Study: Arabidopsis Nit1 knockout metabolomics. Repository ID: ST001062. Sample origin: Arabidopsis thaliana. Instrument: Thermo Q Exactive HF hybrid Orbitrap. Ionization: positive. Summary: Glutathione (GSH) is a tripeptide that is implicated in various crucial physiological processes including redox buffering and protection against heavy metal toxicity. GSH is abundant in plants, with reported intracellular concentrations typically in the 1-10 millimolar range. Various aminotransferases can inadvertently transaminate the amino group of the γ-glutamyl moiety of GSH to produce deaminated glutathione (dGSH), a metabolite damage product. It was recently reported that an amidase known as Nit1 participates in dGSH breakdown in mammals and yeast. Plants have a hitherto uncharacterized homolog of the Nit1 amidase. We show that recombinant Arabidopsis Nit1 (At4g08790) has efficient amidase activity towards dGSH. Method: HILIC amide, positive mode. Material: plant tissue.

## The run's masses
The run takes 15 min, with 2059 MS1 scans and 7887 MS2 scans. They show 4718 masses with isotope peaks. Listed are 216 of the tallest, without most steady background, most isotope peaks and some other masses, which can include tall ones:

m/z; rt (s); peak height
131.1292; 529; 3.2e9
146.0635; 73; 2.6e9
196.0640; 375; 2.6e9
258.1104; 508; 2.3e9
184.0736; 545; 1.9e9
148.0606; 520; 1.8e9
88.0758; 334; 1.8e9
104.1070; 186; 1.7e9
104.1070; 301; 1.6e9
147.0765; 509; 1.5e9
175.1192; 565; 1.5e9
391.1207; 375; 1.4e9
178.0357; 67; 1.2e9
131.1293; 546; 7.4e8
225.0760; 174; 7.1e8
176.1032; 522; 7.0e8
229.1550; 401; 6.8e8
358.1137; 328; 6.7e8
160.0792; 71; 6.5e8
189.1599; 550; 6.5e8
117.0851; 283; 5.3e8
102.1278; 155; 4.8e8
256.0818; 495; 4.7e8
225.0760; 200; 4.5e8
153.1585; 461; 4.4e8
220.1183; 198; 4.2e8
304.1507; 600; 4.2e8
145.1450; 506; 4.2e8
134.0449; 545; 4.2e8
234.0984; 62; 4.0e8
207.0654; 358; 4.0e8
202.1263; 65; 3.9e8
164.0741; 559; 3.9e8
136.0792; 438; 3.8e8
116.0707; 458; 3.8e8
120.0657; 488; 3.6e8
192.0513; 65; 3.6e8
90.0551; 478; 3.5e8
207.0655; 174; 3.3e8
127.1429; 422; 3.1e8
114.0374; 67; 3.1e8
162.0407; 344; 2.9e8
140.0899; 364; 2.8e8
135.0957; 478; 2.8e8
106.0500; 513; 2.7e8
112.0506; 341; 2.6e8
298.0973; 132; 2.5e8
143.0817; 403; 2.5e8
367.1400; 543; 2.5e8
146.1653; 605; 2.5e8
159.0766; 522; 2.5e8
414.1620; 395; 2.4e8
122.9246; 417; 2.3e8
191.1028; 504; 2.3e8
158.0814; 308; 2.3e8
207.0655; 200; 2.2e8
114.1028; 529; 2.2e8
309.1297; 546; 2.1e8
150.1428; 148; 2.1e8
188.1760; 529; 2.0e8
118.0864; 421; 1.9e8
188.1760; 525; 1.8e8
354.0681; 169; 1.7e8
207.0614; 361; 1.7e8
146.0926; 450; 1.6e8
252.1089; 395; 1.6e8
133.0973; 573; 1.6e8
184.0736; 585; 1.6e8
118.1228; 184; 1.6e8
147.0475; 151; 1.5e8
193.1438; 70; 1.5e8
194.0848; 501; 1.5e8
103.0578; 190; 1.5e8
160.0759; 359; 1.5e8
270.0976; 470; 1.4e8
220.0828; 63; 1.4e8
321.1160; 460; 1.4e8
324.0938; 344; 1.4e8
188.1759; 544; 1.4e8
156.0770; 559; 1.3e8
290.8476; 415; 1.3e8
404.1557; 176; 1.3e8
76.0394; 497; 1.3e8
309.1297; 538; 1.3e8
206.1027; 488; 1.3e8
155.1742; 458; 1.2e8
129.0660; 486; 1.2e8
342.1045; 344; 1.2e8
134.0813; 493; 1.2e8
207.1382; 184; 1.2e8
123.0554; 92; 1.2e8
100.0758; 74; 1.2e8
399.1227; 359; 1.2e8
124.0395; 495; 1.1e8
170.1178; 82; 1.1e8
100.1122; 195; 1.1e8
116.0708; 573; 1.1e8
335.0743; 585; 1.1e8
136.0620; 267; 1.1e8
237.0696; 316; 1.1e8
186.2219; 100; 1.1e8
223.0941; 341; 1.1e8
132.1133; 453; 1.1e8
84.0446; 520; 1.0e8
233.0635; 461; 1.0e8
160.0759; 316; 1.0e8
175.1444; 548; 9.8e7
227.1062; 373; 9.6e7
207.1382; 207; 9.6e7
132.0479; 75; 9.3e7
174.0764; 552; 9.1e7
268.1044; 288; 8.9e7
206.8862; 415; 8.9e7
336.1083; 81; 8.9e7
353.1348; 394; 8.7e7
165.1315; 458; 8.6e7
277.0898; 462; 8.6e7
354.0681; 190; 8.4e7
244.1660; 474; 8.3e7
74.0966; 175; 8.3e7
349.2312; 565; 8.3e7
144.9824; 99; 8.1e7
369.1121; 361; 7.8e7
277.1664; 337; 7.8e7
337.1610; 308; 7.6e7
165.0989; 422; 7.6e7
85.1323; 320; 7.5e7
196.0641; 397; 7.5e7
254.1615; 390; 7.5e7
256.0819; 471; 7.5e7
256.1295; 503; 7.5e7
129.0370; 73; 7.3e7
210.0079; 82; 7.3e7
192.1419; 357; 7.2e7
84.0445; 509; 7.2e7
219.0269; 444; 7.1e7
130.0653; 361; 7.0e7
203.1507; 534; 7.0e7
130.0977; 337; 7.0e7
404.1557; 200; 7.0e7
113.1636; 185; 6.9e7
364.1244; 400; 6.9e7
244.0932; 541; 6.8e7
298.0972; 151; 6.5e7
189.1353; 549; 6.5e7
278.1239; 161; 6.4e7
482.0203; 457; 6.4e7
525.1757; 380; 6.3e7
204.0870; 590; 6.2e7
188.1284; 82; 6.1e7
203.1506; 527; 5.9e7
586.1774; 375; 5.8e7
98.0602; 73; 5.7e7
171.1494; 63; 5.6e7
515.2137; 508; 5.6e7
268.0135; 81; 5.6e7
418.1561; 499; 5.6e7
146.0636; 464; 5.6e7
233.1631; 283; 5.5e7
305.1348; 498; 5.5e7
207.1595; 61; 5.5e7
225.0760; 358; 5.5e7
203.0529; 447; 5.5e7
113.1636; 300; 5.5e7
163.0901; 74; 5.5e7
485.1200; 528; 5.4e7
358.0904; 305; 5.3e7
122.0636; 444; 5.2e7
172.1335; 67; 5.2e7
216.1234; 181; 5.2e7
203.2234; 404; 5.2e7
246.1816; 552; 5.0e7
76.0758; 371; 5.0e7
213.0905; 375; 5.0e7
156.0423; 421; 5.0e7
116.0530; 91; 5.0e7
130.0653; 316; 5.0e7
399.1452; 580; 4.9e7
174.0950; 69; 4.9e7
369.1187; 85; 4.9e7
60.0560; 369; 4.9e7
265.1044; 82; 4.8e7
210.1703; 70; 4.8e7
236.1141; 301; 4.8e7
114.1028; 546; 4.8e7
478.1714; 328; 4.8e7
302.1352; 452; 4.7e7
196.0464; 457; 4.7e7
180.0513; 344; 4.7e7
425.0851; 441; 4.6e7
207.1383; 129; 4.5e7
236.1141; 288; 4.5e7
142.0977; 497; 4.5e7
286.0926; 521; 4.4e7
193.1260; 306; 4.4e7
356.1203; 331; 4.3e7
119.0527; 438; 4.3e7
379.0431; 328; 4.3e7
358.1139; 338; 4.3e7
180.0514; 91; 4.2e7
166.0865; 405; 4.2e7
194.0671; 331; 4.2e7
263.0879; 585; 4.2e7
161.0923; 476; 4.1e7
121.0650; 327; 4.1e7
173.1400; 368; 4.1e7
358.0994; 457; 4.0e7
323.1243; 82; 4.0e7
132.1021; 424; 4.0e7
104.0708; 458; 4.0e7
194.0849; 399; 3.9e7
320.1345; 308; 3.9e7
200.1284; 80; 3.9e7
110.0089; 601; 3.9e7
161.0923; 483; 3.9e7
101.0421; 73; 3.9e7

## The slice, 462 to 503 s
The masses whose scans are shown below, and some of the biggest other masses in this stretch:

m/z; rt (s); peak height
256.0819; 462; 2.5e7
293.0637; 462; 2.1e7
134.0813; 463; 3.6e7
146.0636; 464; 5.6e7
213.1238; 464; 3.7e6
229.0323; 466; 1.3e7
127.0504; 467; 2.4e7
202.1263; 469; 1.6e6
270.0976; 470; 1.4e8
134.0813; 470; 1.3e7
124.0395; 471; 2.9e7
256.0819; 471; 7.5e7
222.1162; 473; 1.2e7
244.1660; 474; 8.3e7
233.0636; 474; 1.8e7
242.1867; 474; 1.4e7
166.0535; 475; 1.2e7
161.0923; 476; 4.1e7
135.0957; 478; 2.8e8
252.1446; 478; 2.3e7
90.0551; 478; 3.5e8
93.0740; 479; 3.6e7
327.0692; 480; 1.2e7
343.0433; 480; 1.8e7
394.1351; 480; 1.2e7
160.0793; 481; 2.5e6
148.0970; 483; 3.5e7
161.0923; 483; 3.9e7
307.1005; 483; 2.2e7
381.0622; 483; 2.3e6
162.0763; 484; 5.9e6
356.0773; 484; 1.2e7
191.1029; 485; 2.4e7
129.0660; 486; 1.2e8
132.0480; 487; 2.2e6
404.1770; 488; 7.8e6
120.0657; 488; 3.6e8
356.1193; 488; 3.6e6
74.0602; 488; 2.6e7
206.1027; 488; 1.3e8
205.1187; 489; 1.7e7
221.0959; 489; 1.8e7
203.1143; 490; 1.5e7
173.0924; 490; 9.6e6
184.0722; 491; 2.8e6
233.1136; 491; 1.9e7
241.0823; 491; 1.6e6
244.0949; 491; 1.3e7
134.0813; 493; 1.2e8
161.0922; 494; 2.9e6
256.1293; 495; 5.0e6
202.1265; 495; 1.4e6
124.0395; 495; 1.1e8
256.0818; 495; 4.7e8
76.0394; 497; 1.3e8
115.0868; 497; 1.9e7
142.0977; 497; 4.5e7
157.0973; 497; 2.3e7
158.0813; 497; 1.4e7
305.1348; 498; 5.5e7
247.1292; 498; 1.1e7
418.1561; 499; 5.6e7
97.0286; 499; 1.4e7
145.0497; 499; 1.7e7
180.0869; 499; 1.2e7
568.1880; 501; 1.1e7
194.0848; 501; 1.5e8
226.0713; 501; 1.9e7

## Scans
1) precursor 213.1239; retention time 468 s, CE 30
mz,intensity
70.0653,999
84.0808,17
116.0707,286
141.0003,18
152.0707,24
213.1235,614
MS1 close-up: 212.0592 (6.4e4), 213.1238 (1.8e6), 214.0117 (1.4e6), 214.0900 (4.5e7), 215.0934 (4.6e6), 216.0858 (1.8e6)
Likely Pro-Pro, O=C(O)C1CCCN1C(=O)C1CCCN1 or a close isomer (C10H16N2O3, [M+H]+). Likely class: Carboxylic acids and derivatives.
Annotated peaks:
- 70.0653: C4H8N+ (loss of C6H9NO3)
- 116.0707: C5H10NO2+ (loss of C5H7NO)
- 213.1235: C10H17N2O3+ (precursor)

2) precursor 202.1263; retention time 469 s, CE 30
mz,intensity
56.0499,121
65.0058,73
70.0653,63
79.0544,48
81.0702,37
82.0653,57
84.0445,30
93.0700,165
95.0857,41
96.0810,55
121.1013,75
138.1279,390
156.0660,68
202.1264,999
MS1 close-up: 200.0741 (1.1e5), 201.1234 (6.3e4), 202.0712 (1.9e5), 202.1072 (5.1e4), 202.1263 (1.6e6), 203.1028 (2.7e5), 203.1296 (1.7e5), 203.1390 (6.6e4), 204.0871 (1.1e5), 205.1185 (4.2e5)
Likely 9-methanesulfinylnonanenitrile, C[S+]([O-])CCCCCCCCC#N (C10H19NOS, [M+H]+). Likely class: Sulfoxides.
Annotated peaks:
- 56.0499: C3H6N+ (loss of C7H14OS)
- 65.0058: CH5OS+ (loss of C9H15N)
- 70.0653: C4H8N+ (*CCCC#N)
- 79.0544: C6H7+
- 81.0702: C6H9+ (loss of C4H11NOS)
- 82.0653: C5H8N+ (*CCCCC#N)
- 84.0445: C4H6NO+ (loss of C6H14S)
- 93.0700: C7H9+
- 95.0857: C7H11+ (loss of C3H9NOS)
- 96.0810: C6H10N+ (*CCCCCC#N)
- 121.1013: C9H13+
- 138.1279: C9H16N+ (*CCCCCCCCC#N)
- 202.1264: C10H20NOS+ (precursor)
Ranked candidates for C10H19NOS [M+H]+:
- 9-methanesulfinylnonanenitrile, C[S+]([O-])CCCCCCCCC#N (0.75)
- none of these (0.25)

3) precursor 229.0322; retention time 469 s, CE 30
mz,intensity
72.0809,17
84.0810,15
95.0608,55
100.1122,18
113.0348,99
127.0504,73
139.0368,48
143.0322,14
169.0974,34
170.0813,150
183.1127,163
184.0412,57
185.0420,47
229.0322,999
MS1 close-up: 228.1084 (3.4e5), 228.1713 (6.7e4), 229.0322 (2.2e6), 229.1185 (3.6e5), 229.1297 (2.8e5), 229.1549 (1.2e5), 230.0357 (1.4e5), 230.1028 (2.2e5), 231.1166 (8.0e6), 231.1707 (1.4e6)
Likely formula C7H10O7 ([M+Na]+, ion C7H10NaO7+).

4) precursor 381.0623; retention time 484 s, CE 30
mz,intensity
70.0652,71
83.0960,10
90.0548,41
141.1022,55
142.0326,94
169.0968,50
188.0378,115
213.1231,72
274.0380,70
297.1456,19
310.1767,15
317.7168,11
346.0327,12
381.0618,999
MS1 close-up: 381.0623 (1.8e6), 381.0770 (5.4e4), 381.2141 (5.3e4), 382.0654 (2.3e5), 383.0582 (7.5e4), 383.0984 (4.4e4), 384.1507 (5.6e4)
Small ions: 141.1022 C7H13N2O+, 90.0548 C3H8NO2+, 70.0652 C4H8N+. Formula: undetermined. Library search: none.

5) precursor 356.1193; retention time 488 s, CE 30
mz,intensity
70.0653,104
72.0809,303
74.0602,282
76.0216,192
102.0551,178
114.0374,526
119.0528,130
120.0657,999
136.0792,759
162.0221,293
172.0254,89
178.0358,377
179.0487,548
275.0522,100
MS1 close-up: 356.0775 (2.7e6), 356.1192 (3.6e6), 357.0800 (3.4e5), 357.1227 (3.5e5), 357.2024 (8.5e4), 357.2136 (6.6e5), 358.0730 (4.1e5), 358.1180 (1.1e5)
Small ions: 120.0657 C4H10NO3+, 102.0551 C4H8NO2+, 74.0602 C3H8NO+, 72.0809 C4H10N+, 70.0653 C4H8N+. Formula: undetermined. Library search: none.

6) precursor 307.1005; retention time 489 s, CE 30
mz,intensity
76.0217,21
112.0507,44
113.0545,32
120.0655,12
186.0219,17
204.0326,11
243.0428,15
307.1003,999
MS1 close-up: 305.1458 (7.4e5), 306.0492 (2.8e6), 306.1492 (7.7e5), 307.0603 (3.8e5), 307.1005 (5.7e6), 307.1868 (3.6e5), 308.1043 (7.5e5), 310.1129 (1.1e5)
The ion is C10H20NaO9+. Another ion of the same compound would help confirm this.

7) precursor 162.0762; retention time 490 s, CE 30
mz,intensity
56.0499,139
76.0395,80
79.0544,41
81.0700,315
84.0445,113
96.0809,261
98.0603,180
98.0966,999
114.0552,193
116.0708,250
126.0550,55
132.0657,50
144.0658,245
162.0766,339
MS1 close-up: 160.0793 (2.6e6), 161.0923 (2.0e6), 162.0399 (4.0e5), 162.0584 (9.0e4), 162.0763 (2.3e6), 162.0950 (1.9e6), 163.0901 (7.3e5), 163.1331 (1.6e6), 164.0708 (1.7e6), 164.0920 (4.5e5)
The ion is C6H12NO4+. The spectrum may be mixed.

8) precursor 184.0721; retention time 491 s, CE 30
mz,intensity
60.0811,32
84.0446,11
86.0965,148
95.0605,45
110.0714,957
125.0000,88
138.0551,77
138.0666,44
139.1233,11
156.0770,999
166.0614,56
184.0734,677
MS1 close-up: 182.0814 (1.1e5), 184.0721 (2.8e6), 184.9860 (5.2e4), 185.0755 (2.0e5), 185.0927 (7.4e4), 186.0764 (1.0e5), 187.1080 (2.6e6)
Likely 2-formamido-3-(1H-imidazol-5-yl)propanoic acid, O=CNC(Cc1cnc[nH]1)C(=O)O (C7H9N3O3, [M+H]+). Likely class: Carboxylic acids and derivatives.
Annotated peaks:
- 95.0605: C5H7N2+ (loss of C2H3NO3)
- 110.0714: C5H8N3+ histidine immonium
- 138.0666: C6H8N3O+ (loss of CH2O2)
- 156.0770: C6H10N3O2+ (loss of CO)
- 166.0614: C7H8N3O2+ (loss of H2O)
- 184.0734: C7H10N3O3+ (precursor)
Ranked candidates for C7H9N3O3 [M+H]+:
- 2-formamido-3-(1H-imidazol-5-yl)propanoic acid, O=CNC(Cc1cnc[nH]1)C(=O)O (0.75)
- none of these (0.25)

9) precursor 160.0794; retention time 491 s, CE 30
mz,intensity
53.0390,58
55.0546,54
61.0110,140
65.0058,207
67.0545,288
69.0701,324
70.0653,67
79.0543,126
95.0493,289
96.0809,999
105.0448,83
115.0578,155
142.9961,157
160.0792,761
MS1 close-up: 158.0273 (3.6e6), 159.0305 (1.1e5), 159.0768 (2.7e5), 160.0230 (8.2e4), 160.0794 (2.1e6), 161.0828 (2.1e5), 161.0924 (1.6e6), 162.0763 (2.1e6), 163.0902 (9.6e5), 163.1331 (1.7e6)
Tentatively 6-methylsulfinylhexanenitrile, C[S+]([O-])CCCCCC#N (C7H13NOS, [M+H]+).
Annotated peaks:
- 53.0390: C4H5+ (loss of C3H9NOS)
- 55.0546: C4H7+ (loss of C3H7NOS)
- 61.0110: C2H5S+ (loss of C5H9NO)
- 65.0058: CH5OS+ (loss of C6H9N)
- 67.0545: C5H7+ (loss of C2H7NOS)
- 69.0701: C5H9+ (loss of C2H5NOS)
- 70.0653: C4H8N+ (loss of C3H6OS)
- 79.0543: C6H7+
- 95.0493: C6H7O+
- 96.0809: C6H10N+ (loss of CH4OS)
- 115.0578: C6H11S+ (loss of CH3NO)
- 160.0792: C7H14NOS+ (precursor)
Ranked candidates for C7H13NOS [M+H]+:
- 6-methylsulfinylhexanenitrile, C[S+]([O-])CCCCCC#N (0.51)
- 6-(methylthio)hexanenitrile oxide, CSCCCCCC#[N+][O-] (0.07)
- none of these (0.42)

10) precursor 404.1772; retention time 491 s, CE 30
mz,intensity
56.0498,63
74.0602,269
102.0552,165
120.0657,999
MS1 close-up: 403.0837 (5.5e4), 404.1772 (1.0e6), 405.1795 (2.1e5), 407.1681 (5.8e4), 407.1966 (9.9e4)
Tentative composition C14H30NO12+. Likely class: Carboxylic acids and derivatives.
Annotated peaks:
- 56.0498: C3H6N+
- 74.0602: C3H8NO+
- 102.0552: C4H8NO2+
- 120.0657: C4H10NO3+

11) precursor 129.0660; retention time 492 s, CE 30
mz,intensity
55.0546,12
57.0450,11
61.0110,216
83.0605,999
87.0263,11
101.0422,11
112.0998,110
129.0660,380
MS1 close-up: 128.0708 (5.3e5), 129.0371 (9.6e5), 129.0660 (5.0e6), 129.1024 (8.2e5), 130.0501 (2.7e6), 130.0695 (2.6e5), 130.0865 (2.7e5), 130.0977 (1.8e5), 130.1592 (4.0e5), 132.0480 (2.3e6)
Likely formula C5H8N2O2 ([M+H]+, ion C5H9N2O2+). Likely class: Carboxylic acids and derivatives.
Annotated peaks:
- 83.0605: C4H7N2+ (loss of CH2O2)
- 129.0660: C5H9N2O2+ (precursor)
Ranked candidates for C5H8N2O2 [M+H]+:
- 2-Amino-4-cyanobutanoic acid, N#CCCC(N)C(=O)O (0.07)
- 5-amino-3,4-dihydro-2H-pyrrole-2-carboxylic acid, NC1=NC(C(=O)O)CC1 (0.07)
- N=C1CNC(C(=O)O)C1 (in silico) (0.07)
- none of these (0.79)

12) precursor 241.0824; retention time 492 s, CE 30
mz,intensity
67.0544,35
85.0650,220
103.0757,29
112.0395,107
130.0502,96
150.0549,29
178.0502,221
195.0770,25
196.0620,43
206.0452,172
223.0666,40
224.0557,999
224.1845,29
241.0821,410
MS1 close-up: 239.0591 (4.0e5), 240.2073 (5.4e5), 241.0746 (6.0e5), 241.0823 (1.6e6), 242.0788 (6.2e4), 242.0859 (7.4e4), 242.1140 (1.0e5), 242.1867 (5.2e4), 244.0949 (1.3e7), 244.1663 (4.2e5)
Likely formula C10H12N2O5 ([M+H]+, ion C10H13N2O5+). Likely class: Carboxylic acids and derivatives.
Annotated peaks:
- 85.0650: C5H9O+ (loss of C5H4N2O4)
- 112.0395: C5H6NO2+ (loss of C5H7NO3)
- 130.0502: C5H8NO3+ (loss of C5H5NO2)
- 178.0502: C9H8NO3+ (loss of CH5NO2)
- 206.0452: C10H8NO4+ (loss of H2O + NH3)
- 224.0557: C10H10NO5+ (loss of NH3)
- 241.0821: C10H13N2O5+ (precursor)

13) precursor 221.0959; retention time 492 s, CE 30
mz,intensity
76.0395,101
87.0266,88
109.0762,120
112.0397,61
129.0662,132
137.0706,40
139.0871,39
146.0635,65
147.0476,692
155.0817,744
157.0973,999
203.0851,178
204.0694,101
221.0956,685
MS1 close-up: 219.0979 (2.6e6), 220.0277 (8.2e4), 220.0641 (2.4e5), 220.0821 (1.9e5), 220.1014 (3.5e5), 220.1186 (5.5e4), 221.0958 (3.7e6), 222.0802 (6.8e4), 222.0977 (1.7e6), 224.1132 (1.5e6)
Mass differences fit NH3 to 204.0694, H2O to 203.0851. Small ions: 157.0973 C7H13N2O2+, 129.0662 C5H9N2O2+, 76.0395 C2H6NO2+. Formula: undetermined. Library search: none.

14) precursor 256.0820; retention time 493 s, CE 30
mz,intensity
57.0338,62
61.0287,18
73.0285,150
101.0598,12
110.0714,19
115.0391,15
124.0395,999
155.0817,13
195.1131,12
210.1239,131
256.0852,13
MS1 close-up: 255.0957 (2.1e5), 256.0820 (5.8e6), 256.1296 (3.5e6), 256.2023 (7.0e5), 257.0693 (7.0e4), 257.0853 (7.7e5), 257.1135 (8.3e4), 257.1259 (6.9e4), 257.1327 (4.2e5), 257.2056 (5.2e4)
Likely ribosylnicotinic acid, O=C([O-])c1ccc[n+](C2OC(CO)C(O)C2O)c1 (C11H13NO6, [M+H]+). Likely class: Organooxygen compounds.
Annotated peaks:
- 57.0338: C3H5O+ (loss of C8H9NO5)
- 73.0285: C3H5O2+ (loss of C8H9NO4)
- 124.0395: C6H6NO2+ (*[n+]1cccc(C(=O)[O-])c1)
Ranked candidates for C11H13NO6 [M+H]+:
- ribosylnicotinic acid, O=C([O-])c1ccc[n+](C2OC(CO)C(O)C2O)c1 (0.75)
- O=C([O-])c1ccc[n+](C2OCC(O)C(O)C2O)c1 (0.10)
- none of these (0.15)

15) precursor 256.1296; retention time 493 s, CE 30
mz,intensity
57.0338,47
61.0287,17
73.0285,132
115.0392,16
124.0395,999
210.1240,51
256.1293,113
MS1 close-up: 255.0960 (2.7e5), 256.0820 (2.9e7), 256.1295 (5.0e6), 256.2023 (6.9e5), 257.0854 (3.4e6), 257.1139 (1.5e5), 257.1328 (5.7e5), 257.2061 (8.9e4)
The ion is C11H18N3O4+. Likely class: Carboxylic acids and derivatives. A better scan would help confirm this. The spectrum may be mixed.
Annotated peaks:
- 57.0338: C3H5O+ (loss of C8H13N3O3)
- 73.0285: C3H5O2+ (loss of C8H13N3O2)
- 124.0395: C6H6NO2+ (loss of C5H12N2O2)
- 210.1240: C10H16N3O2+ (loss of CH2O2)
- 256.1293: C11H18N3O4+ (precursor)

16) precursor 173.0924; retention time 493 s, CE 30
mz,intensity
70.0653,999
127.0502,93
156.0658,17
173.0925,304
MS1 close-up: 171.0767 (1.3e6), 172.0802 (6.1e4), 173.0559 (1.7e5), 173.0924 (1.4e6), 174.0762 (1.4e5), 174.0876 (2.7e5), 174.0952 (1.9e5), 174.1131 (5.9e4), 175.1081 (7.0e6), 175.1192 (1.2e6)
Likely formula C7H12N2O3 ([M+H]+, ion C7H13N2O3+). Likely class: Carboxylic acids and derivatives.
Annotated peaks:
- 70.0653: C4H8N+ (loss of C3H5NO3)
- 127.0502: C5H7N2O2+ (loss of C2H6O)
- 173.0925: C7H13N2O3+ (precursor)
Ranked candidates for C7H12N2O3 [M+H]+:
- Glycyl-L-proline, NCC(=O)N1CCCC1C(=O)O (0.10)
- H-pro-gly-oh, O=C(O)CNC(=O)C1CCCN1 (0.04)
- none of these (0.86)

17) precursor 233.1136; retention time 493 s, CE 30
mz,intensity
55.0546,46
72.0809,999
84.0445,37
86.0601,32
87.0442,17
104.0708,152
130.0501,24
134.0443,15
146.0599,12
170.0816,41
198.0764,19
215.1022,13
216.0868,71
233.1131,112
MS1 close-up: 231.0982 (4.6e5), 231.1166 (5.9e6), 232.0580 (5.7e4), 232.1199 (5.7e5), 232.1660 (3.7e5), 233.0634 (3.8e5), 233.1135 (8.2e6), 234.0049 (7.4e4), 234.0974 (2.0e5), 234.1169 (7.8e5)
Tentatively H-val-asp-oh, CC(C)C(N)C(=O)NC(CC(=O)O)C(=O)O or a related isomer (C9H16N2O5, [M+H]+). Likely class: Carboxylic acids and derivatives.
Annotated peaks:
- 55.0546: C4H7+ (loss of C5H10N2O5)
- 72.0809: C4H10N+ (loss of C5H7NO5)
- 104.0708: C4H10NO2+ (loss of C5H7NO3)
- 170.0816: C8H12NO3+ (loss of CH5NO2)
- 216.0868: C9H14NO5+ (loss of NH3)
- 233.1131: C9H17N2O5+ (precursor)

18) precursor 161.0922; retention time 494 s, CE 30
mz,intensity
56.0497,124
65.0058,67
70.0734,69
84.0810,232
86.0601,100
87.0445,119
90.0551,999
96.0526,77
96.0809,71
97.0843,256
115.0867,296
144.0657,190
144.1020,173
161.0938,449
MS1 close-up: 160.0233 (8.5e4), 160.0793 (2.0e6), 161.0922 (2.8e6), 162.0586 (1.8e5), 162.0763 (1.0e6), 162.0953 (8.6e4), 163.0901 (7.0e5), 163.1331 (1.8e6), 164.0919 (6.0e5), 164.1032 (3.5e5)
Likely formula C6H12N2O3 ([M+H]+, ion C6H13N2O3+). Likely class: Carboxylic acids and derivatives.
Annotated peaks:
- 56.0497: C3H6N+ (loss of C3H7NO3)
- 84.0810: C5H10N+ (loss of CH3NO3)
- 86.0601: C4H8NO+ (loss of C2H5NO2)
- 87.0445: C4H7O2+ (loss of C2H6N2O)
- 90.0551: C3H8NO2+ (loss of C3H5NO)
- 115.0867: C5H11N2O+ (loss of CH2O2)
- 144.0657: C6H10NO3+ (loss of NH3)
- 161.0938: C6H13N2O3+ (precursor)
Ranked candidates for C6H12N2O3 [M+H]+:
- alanyl-L-alanine, CC(N)C(=O)NC(C)C(=O)O (0.23)
- beta-Ala-Ala, CC(NC(=O)CCN)C(=O)O (0.09)
- none of these (0.68)

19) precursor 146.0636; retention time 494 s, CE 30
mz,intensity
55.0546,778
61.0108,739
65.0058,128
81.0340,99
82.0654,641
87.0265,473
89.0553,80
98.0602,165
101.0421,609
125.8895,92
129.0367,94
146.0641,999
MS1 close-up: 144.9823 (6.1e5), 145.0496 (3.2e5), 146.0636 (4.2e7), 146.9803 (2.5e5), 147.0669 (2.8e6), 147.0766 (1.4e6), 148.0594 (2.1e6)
The ion is C6H12NOS+. Likely class: Sulfoxides.
Annotated peaks:
- 55.0546: C4H7+ (loss of C2H5NOS)
- 61.0108: C2H5S+ (loss of C4H7NO)
- 65.0058: CH5OS+ (loss of C5H7N)
- 81.0340: C5H5O+
- 82.0654: C5H8N+ (loss of CH4OS)
- 87.0265: C4H7S+ (loss of C2H5NO)
- 98.0602: C5H8NO+ (loss of CH4S)
- 101.0421: C5H9S+ (loss of CH3NO)
- 129.0367: C6H9OS+ (loss of NH3)
- 146.0641: C6H12NOS+ (precursor)

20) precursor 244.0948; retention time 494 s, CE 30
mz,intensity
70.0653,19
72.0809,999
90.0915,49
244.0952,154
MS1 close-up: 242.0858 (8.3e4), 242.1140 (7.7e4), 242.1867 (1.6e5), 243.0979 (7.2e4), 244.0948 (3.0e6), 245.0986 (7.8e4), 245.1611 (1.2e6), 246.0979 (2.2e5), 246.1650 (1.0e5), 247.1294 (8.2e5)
Tentatively CN(C)CCOP(=O)(O)OCC(O)CO (C7H18NO6P, [M+H]+). Likely class: Organic phosphoric acids and derivatives.
Annotated peaks:
- 72.0809: C4H10N+ (loss of C3H9O6P)
- 90.0915: C4H12NO+ (loss of C3H7O5P)
- 244.0952: C7H19NO6P+ (precursor)
Ranked candidates for C7H18NO6P [M+H]+:
- CN(C)CCOP(=O)(O)OCC(O)CO (0.53)
- none of these (0.47)

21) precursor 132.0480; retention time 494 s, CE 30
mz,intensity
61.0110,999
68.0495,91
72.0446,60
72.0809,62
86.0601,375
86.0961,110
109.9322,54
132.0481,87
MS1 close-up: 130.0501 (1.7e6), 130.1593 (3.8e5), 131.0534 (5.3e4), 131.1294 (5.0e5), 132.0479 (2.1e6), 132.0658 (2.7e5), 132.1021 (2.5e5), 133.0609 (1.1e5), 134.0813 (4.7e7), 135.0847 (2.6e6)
Likely formula C5H9NOS ([M+H]+, ion C5H10NOS+).
Annotated peaks:
- 61.0110: C2H5S+ (loss of C3H5NO)
- 68.0495: C4H6N+ (loss of CH4OS)
- 72.0446: C3H6NO+ (loss of C2H4S)
- 72.0809: C4H10N+ (loss of COS)
- 86.0601: C4H8NO+ (loss of CH2S)
- 132.0481: C5H10NOS+ (precursor)
Ranked candidates for C5H9NOS [M+H]+:
- N-(2-sulfanylethyl)prop-2-enamide, C=CC(=O)NCCS (0.13)
- N-(methylsulfanylmethyl)prop-2-enamide, C=CC(=O)NCSC (0.09)
- none of these (0.78)

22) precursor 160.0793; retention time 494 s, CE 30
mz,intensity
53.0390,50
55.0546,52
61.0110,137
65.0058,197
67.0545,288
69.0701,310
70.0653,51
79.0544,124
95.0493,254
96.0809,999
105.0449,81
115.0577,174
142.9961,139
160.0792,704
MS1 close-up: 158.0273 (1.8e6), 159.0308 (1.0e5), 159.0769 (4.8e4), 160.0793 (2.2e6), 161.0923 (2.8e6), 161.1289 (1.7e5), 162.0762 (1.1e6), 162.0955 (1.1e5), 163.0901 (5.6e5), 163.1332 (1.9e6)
Tentatively 6-methylsulfinylhexanenitrile, C[S+]([O-])CCCCCC#N (C7H13NOS, [M+H]+).
Annotated peaks:
- 53.0390: C4H5+ (loss of C3H9NOS)
- 55.0546: C4H7+ (loss of C3H7NOS)
- 61.0110: C2H5S+ (loss of C5H9NO)
- 65.0058: CH5OS+ (loss of C6H9N)
- 67.0545: C5H7+ (loss of C2H7NOS)
- 69.0701: C5H9+ (loss of C2H5NOS)
- 70.0653: C4H8N+ (loss of C3H6OS)
- 79.0544: C6H7+
- 95.0493: C6H7O+
- 96.0809: C6H10N+ (loss of CH4OS)
- 115.0577: C6H11S+ (loss of CH3NO)
- 160.0792: C7H14NOS+ (precursor)
Ranked candidates for C7H13NOS [M+H]+:
- 6-methylsulfinylhexanenitrile, C[S+]([O-])CCCCCC#N (0.51)
- 6-(methylthio)hexanenitrile oxide, CSCCCCCC#[N+][O-] (0.07)
- none of these (0.42)

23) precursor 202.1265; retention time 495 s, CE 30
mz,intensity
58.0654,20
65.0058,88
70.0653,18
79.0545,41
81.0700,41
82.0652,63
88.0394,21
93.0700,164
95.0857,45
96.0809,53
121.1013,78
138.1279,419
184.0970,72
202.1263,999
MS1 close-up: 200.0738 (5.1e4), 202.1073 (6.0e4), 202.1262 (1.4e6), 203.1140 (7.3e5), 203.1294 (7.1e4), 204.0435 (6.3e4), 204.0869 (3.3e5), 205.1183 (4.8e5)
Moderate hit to 9-methanesulfinylnonanenitrile, CS(=O)CCCCCCCCC#N; C10H19NOS as [M+H]+. The formula is firmer than the structure. Compound class: Organosulfur compounds > Sulfoxides.
Annotated peaks:
- 79.0545: C6H7+
- 81.0700: C6H9+ (loss of C4H11NOS)
- 82.0652: C5H8N+ (loss of C5H12OS)
- 93.0700: C7H9+
- 95.0857: C7H11+ (loss of C3H9NOS)
- 96.0809: C6H10N+ (loss of C4H10OS)
- 121.1013: C9H13+
- 138.1279: C9H16N+ (loss of CH4OS)
- 202.1263: C10H20NOS+ (precursor)

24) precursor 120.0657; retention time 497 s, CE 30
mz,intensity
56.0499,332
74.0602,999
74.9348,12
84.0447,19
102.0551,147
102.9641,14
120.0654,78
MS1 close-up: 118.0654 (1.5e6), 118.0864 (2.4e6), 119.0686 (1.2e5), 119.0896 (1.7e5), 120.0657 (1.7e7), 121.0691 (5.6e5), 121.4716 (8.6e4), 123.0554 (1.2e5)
Likely formula C4H9NO3 ([M+H]+, ion C4H10NO3+). Likely class: Carboxylic acids and derivatives.
Annotated peaks:
- 56.0499: C3H6N+ (loss of CH2O2 + H2O)
- 74.0602: C3H8NO+ (loss of CH2O2)
- 102.0551: C4H8NO2+ (loss of H2O)
- 120.0654: C4H10NO3+ (precursor)
Ranked candidates for C4H9NO3 [M+H]+:
- threonine, CC(O)C(N)C(=O)O (0.14)
- none of these (0.86)

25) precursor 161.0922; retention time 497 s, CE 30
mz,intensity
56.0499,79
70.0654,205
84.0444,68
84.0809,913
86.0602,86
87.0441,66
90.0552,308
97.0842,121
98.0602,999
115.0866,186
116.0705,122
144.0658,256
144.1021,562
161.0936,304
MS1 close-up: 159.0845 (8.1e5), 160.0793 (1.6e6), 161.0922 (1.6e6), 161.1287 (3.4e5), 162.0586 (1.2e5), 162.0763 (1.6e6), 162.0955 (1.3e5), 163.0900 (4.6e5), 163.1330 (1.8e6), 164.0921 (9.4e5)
Likely formula C6H12N2O3 ([M+H]+, ion C6H13N2O3+). Likely class: Carboxylic acids and derivatives.
Annotated peaks:
- 56.0499: C3H6N+ (loss of C3H7NO3)
- 70.0654: C4H8N+ (loss of C2H5NO3)
- 84.0444: C4H6NO+ (loss of C2H7NO2)
- 84.0809: C5H10N+ (loss of CH3NO3)
- 86.0602: C4H8NO+ (loss of C2H5NO2)
- 87.0441: C4H7O2+ (loss of C2H6N2O)
- 90.0552: C3H8NO2+ (loss of C3H5NO)
- 98.0602: C5H8NO+ (loss of CH5NO2)
- 115.0866: C5H11N2O+ (loss of CH2O2)
- 116.0705: C5H10NO2+ (loss of CH3NO)
- 144.0658: C6H10NO3+ (loss of NH3)
- 161.0936: C6H13N2O3+ (precursor)
Ranked candidates for C6H12N2O3 [M+H]+:
- 5-amino-2-(methylamino)-5-oxopentanoic acid, CNC(CCC(N)=O)C(=O)O (0.13)
- none of these (0.87)

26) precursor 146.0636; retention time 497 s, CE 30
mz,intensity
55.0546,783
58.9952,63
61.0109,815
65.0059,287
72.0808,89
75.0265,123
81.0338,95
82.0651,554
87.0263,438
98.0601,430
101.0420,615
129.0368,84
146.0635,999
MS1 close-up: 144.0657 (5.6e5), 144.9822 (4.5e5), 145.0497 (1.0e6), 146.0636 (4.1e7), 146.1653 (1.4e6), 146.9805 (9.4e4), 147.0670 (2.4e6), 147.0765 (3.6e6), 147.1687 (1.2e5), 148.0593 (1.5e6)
The ion is C6H12NOS+. Likely class: Sulfoxides.
Annotated peaks:
- 55.0546: C4H7+ (loss of C2H5NOS)
- 58.9952: C2H3S+ (loss of C4H9NO)
- 61.0109: C2H5S+ (loss of C4H7NO)
- 65.0059: CH5OS+ (loss of C5H7N)
- 72.0808: C4H10N+ (loss of C2H2OS)
- 75.0265: C3H7S+ (loss of C3H5NO)
- 81.0338: C5H5O+
- 82.0651: C5H8N+ (loss of CH4OS)
- 87.0263: C4H7S+ (loss of C2H5NO)
- 98.0601: C5H8NO+ (loss of CH4S)
- 101.0420: C5H9S+ (loss of CH3NO)
- 129.0368: C6H9OS+ (loss of NH3)
- 146.0635: C6H12NOS+ (precursor)

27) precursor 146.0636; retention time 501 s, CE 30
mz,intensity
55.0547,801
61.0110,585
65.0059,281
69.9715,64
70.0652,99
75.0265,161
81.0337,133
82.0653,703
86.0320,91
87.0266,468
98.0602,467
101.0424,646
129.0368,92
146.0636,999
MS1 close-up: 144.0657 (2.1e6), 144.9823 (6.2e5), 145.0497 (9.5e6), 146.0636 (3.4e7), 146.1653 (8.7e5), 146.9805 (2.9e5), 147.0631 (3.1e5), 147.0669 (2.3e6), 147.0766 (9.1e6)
The ion is C6H12NOS+. Likely class: Sulfoxides.
Annotated peaks:
- 55.0547: C4H7+ (loss of C2H5NOS)
- 61.0110: C2H5S+ (loss of C4H7NO)
- 65.0059: CH5OS+ (loss of C5H7N)
- 70.0652: C4H8N+ (loss of C2H4OS)
- 75.0265: C3H7S+ (loss of C3H5NO)
- 81.0337: C5H5O+
- 82.0653: C5H8N+ (loss of CH4OS)
- 87.0266: C4H7S+ (loss of C2H5NO)
- 98.0602: C5H8NO+ (loss of CH4S)
- 101.0424: C5H9S+ (loss of CH3NO)
- 129.0368: C6H9OS+ (loss of NH3)
- 146.0636: C6H12NOS+ (precursor)

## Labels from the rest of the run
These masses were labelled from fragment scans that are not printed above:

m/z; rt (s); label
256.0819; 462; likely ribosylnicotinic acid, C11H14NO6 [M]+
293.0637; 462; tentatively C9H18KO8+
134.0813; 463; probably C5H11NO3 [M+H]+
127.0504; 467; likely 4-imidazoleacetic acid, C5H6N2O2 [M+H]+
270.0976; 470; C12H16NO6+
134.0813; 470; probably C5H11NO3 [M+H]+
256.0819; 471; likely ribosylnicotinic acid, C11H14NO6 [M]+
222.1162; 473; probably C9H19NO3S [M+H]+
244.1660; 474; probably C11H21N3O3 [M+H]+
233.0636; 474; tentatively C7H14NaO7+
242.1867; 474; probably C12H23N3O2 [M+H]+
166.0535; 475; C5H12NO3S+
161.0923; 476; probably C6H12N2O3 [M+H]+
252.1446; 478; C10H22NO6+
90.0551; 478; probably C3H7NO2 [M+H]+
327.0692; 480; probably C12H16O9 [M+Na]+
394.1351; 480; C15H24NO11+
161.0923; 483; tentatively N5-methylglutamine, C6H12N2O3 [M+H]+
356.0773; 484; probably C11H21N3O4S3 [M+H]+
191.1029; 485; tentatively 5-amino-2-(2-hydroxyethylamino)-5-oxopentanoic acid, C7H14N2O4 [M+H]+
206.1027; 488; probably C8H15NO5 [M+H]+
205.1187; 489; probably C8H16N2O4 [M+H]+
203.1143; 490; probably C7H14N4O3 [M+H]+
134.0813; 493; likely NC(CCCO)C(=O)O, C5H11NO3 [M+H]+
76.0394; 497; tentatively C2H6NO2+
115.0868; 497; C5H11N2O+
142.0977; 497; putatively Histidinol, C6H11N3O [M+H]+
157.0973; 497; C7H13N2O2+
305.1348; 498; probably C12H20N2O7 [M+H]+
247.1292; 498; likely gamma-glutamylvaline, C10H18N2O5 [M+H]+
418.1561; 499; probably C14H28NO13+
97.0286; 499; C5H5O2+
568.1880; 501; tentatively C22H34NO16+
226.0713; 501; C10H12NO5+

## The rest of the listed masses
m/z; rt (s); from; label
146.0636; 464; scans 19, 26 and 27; C6H12NOS+
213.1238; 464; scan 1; likely Pro-Pro or an isomer, C10H16N2O3 [M+H]+
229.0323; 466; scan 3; probably C7H10O7 [M+Na]+
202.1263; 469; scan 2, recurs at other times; likely 9-methanesulfinylnonanenitrile, C10H19NOS [M+H]+ (perhaps background, or a peak's tail)
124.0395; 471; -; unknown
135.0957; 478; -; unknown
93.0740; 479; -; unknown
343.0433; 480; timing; probably [M+K]+ of the molecule that gives 327.0692 (C12H16O9)
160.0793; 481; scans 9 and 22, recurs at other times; tentatively 6-methylsulfinylhexanenitrile, C7H13NOS [M+H]+ (perhaps background, or a peak's tail)
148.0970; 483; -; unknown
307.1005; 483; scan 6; probably C10H20NaO9+
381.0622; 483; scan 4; unknown
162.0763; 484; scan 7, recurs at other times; probably C6H12NO4+ (the spectrum may be mixed) (perhaps background, or a peak's tail)
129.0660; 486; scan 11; probably C5H8N2O2 [M+H]+
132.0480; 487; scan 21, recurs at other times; probably C5H9NOS [M+H]+ (perhaps background, or a peak's tail)
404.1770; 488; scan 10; tentatively C14H30NO12+
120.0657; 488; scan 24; probably C4H9NO3 [M+H]+
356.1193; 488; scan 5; unknown
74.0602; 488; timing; probably an in-source fragment of the molecule that gives 120.0657 (C4H9NO3)
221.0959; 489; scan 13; unknown
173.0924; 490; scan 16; probably C7H12N2O3 [M+H]+
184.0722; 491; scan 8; likely 2-formamido-3-(1H-imidazol-5-yl)propanoic acid, C7H9N3O3 [M+H]+
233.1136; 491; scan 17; tentatively H-val-asp-oh or an isomer, C9H16N2O5 [M+H]+
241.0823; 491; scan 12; probably C10H12N2O5 [M+H]+
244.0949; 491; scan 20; tentatively CN(C)CCOP(=O)(O)OCC(O)CO, C7H18NO6P [M+H]+
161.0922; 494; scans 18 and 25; probably C6H12N2O3 [M+H]+
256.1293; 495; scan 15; probably C11H18N3O4+ (the spectrum may be mixed)
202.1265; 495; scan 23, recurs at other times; tentatively 9-methanesulfinylnonanenitrile or an isomer, C10H19NOS [M+H]+ (perhaps background, or a peak's tail)
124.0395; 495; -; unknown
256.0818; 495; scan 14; likely ribosylnicotinic acid, C11H13NO6 [M+H]+
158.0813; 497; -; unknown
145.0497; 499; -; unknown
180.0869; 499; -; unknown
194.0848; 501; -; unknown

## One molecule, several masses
- At 480 s, 2 masses probably come from one molecule, C12H16O9: 327.0692 [M+Na]+ and 343.0433 [M+K]+.
- At 488 s, 2 masses probably come from one molecule, C4H9NO3: 120.0657 [M+H]+ and 74.0602 fragment.